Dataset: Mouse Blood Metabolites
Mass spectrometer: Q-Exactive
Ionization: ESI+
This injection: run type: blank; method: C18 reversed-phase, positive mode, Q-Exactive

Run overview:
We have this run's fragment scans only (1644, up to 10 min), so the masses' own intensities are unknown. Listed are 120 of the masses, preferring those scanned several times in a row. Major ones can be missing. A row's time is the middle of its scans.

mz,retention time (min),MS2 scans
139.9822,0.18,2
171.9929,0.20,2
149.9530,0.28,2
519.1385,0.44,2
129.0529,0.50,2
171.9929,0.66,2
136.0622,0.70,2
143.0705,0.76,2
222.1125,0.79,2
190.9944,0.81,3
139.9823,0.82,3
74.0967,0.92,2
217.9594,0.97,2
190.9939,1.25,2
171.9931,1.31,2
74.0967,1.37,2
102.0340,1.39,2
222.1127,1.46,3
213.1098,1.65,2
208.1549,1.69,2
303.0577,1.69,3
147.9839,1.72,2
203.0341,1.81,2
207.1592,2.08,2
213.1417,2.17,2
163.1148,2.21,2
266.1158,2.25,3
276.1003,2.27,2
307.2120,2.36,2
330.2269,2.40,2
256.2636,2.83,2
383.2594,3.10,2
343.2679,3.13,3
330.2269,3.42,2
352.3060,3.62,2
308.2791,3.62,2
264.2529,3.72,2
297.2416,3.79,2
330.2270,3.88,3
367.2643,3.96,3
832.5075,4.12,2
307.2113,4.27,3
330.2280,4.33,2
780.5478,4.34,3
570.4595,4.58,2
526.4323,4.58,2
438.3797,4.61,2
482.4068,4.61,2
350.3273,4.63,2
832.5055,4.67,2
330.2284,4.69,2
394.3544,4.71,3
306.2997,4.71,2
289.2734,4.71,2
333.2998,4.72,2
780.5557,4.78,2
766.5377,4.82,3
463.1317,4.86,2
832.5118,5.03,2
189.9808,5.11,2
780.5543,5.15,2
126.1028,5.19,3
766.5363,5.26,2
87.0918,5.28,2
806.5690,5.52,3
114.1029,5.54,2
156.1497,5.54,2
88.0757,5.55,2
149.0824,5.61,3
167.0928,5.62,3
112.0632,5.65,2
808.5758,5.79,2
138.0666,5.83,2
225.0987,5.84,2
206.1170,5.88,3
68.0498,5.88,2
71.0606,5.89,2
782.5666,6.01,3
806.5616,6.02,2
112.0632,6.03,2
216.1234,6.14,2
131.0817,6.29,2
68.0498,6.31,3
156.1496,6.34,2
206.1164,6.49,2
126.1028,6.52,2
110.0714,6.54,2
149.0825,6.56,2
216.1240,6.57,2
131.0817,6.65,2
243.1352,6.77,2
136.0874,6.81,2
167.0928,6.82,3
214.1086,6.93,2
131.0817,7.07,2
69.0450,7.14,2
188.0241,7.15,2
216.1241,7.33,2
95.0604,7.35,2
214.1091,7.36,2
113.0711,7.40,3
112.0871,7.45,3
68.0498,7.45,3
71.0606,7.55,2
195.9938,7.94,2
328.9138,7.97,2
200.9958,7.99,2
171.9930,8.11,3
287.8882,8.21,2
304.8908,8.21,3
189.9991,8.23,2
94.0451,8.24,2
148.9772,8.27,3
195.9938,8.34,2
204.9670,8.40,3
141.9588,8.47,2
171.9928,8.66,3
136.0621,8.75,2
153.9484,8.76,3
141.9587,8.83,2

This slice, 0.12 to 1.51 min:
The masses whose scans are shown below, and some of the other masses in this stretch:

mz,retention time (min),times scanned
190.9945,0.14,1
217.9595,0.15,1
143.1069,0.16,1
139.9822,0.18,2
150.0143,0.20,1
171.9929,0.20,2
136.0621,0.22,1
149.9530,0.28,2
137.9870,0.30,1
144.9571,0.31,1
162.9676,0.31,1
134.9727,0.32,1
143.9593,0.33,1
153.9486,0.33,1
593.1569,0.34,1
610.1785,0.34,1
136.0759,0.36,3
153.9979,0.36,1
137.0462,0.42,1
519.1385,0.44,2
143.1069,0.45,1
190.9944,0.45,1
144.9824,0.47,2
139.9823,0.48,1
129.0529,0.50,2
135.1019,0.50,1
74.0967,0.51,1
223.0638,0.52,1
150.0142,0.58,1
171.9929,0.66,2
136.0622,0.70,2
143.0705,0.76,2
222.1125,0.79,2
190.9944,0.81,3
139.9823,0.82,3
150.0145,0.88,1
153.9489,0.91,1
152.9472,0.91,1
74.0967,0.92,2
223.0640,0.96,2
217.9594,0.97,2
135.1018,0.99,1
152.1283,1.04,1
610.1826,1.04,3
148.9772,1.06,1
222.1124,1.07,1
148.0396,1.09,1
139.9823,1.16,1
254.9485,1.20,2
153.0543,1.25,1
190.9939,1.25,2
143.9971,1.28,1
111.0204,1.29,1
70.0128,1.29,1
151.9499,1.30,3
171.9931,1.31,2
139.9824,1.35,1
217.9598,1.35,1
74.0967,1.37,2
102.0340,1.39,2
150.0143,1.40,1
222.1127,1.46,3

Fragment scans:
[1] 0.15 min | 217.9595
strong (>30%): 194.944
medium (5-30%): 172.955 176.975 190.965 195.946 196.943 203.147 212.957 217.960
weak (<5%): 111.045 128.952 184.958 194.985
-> Likely inorganic or metal-containing ion.

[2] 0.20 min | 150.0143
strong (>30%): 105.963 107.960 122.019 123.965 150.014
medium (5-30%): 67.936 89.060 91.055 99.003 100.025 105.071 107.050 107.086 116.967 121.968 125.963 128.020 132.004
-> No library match. No confident formula. Neutral losses: H2O to 132.004, CO to 122.019.

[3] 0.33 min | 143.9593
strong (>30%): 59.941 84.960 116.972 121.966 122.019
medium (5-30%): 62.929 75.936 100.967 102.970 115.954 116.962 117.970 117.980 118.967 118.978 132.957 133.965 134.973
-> Likely inorganic or metal-containing ion.

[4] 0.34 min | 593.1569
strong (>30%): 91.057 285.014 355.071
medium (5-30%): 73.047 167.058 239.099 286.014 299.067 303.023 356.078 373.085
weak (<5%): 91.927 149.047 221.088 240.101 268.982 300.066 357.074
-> Likely siloxane background ion.

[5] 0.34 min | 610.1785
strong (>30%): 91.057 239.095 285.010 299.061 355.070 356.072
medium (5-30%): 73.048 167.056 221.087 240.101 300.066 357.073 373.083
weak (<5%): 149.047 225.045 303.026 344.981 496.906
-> Likely siloxane background ion.

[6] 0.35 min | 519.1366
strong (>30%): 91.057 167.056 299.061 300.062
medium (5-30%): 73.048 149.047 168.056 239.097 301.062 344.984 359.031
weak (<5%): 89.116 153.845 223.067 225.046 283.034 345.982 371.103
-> Likely siloxane background ion.

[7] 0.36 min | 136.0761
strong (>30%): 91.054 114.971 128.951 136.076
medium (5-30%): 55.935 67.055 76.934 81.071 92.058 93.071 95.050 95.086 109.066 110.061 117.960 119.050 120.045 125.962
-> Best ion formula, uncertain: C8H10NO+.
Fragment ions:
136.076: C8H10NO+ (precursor)
120.045: C7H6NO+
119.050: C8H7O+
110.061: C6H8NO+
109.066: C7H9O+
95.050: C6H7O+
93.071: C7H9+
91.054: C7H7+
81.071: C6H9+
67.055: C5H7+

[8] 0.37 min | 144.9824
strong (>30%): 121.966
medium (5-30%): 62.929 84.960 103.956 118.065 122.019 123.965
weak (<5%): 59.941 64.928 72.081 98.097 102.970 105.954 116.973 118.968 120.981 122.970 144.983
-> Likely inorganic or metal-containing ion.

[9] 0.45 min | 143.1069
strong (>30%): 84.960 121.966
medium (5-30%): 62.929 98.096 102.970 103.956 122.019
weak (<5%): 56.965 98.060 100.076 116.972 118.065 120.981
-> Best ion formula, uncertain: C8H15O2+. The call may need more than this one scan. Some main peaks are unassigned, so the spectrum may be mixed.

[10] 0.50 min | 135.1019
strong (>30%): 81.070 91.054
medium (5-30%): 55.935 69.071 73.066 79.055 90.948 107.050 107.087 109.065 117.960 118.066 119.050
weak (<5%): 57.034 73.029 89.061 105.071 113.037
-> Best ion formula, uncertain: C6H15O3+. This scan alone may not settle the call. Some main peaks are unassigned, so the spectrum may be mixed.

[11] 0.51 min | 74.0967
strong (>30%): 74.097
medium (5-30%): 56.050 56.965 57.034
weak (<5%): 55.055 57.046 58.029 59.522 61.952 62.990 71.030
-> Best ion formula, uncertain: C4H12N+.

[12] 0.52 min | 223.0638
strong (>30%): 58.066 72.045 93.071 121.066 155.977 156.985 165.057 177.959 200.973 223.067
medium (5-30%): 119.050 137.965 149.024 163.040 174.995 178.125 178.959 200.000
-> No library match. No confident formula. Fragments with one fitting formula: 93.071 C7H9+, 58.066 C3H8N+.

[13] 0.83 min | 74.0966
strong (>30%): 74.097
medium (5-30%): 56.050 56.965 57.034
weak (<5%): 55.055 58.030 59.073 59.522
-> Best ion formula, uncertain: C4H12N+.

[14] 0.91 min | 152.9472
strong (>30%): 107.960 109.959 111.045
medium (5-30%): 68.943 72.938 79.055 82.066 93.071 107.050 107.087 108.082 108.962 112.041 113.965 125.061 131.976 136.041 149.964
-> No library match. No confident formula.

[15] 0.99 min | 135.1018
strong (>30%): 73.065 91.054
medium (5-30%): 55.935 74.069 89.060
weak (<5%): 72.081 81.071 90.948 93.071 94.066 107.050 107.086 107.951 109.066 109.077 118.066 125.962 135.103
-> Likely 2-(2-Ethoxyethoxy)ethanol, CCOCCOCCO (C6H14O3, [M+H]+). Class: Organooxygen compounds. This scan alone may not settle the call.
Candidates for C6H14O3 [M+H]+, with the chance of each:
2-(2-Ethoxyethoxy)ethanol, CCOCCOCCO (0.78)
other (0.22)
Fragment ions:
135.103: C6H15O3+ (precursor)
89.060: C4H9O2+
73.065: C4H9O+ (*CCOCC)

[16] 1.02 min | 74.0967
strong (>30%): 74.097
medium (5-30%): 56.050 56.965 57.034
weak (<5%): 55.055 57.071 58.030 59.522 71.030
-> Best ion formula, uncertain: C4H12N+.

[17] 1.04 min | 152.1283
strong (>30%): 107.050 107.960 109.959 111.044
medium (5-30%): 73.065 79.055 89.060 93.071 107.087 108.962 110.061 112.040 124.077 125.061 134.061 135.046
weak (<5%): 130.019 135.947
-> Elutes with scan 15, and the two masses fit one molecule, C6H14O3, as [M+H]+ there and [M+NH4]+ here. That would make the ion C6H18NO3+.

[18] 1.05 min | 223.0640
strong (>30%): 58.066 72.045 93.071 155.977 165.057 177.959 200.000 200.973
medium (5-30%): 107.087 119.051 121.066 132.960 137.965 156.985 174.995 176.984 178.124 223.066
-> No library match. No confident formula. Fragments with one fitting formula: 107.087 C8H11+, 93.071 C7H9+, 58.066 C3H8N+.

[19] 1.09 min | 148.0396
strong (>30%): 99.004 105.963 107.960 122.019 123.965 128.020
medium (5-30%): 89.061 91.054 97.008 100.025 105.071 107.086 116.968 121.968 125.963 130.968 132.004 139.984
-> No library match. No confident formula.

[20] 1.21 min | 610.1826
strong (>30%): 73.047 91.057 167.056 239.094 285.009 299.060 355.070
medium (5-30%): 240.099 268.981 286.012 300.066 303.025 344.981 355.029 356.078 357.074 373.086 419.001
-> Likely siloxane background ion.

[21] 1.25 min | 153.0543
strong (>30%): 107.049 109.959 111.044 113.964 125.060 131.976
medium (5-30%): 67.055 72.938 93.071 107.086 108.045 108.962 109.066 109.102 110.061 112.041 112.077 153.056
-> Best ion formula, uncertain: C8H9O3+.

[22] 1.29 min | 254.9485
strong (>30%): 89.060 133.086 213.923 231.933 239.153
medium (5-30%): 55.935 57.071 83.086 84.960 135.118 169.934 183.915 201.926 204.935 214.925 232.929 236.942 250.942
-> Likely inorganic or metal-containing ion. This scan alone may not settle the call.

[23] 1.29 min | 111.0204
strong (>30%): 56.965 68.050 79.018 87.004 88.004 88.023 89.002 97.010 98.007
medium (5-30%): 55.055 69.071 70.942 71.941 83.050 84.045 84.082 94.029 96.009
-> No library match. No confident formula. Fragments with one fitting formula: 96.009 C4H2NO2+.

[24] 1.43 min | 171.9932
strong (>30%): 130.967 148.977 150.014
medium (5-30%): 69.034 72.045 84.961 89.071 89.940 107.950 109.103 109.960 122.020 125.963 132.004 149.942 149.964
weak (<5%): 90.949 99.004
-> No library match. No confident formula.

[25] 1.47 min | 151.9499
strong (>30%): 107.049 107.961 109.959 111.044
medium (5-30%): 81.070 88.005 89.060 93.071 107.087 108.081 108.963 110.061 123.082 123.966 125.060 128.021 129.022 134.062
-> Likely inorganic or metal-containing ion. This scan alone may not settle the call.

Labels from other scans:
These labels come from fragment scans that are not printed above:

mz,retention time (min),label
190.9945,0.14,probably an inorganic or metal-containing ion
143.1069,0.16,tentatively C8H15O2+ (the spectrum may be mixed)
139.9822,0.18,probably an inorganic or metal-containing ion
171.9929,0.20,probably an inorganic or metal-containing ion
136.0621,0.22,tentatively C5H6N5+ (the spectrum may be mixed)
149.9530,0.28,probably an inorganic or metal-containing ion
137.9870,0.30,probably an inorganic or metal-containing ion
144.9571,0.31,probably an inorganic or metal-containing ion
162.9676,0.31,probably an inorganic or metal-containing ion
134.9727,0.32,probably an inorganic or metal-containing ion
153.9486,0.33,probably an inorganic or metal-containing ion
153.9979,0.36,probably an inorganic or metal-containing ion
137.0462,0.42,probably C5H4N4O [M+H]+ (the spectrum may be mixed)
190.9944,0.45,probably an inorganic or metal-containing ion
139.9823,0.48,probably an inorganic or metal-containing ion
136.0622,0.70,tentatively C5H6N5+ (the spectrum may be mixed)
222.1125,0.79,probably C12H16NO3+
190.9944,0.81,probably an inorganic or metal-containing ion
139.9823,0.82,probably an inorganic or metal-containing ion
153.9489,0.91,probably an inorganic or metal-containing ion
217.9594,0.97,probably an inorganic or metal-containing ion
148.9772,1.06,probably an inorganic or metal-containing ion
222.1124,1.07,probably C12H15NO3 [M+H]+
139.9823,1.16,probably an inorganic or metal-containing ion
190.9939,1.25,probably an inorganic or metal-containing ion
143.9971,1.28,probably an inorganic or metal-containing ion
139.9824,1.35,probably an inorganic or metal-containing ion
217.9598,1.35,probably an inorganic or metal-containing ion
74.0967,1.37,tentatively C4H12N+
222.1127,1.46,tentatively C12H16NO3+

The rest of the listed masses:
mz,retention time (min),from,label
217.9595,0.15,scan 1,probably an inorganic or metal-containing ion
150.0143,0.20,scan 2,unknown
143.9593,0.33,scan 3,probably an inorganic or metal-containing ion
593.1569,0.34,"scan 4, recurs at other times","probably a siloxane background ion (perhaps background, or a peak's tail)"
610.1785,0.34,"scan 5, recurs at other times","probably a siloxane background ion (perhaps background, or a peak's tail)"
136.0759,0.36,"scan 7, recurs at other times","tentatively C8H10NO+ (perhaps background, or a peak's tail)"
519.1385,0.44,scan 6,probably a siloxane background ion
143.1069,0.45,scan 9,tentatively C8H15O2+ (the spectrum may be mixed)
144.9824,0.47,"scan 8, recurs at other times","probably an inorganic or metal-containing ion (perhaps background, or a peak's tail)"
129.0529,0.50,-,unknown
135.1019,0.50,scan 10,tentatively C6H15O3+ (the spectrum may be mixed)
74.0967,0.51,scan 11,tentatively C4H12N+
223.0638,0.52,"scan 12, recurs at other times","unknown (perhaps background, or a peak's tail)"
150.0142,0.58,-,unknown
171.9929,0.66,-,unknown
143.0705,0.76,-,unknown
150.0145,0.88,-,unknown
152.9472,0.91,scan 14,unknown
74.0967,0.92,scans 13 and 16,tentatively C4H12N+
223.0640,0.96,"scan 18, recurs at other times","unknown (perhaps background, or a peak's tail)"
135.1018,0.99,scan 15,"likely 2-(2-Ethoxyethoxy)ethanol, C6H14O3 [M+H]+, usually a lab contaminant"
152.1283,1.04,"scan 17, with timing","probably [M+NH4]+ of the molecule that gives 135.1018 (likely 2-(2-Ethoxyethoxy)ethanol), usually a lab contaminant"
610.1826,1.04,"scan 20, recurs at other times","probably a siloxane background ion (perhaps background, or a peak's tail)"
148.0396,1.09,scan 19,unknown
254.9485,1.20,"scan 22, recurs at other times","probably an inorganic or metal-containing ion (perhaps background, or a peak's tail)"
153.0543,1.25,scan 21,tentatively C8H9O3+
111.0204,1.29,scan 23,unknown
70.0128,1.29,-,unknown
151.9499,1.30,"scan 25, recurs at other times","probably an inorganic or metal-containing ion (perhaps background, or a peak's tail)"
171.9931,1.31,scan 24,unknown
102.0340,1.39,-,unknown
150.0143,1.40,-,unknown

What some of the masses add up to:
- At 0.99 min, 2 masses probably come from one molecule, likely 2-(2-Ethoxyethoxy)ethanol (C6H14O3), usually a lab contaminant: 135.1018 [M+H]+ and 152.1283 [M+NH4]+.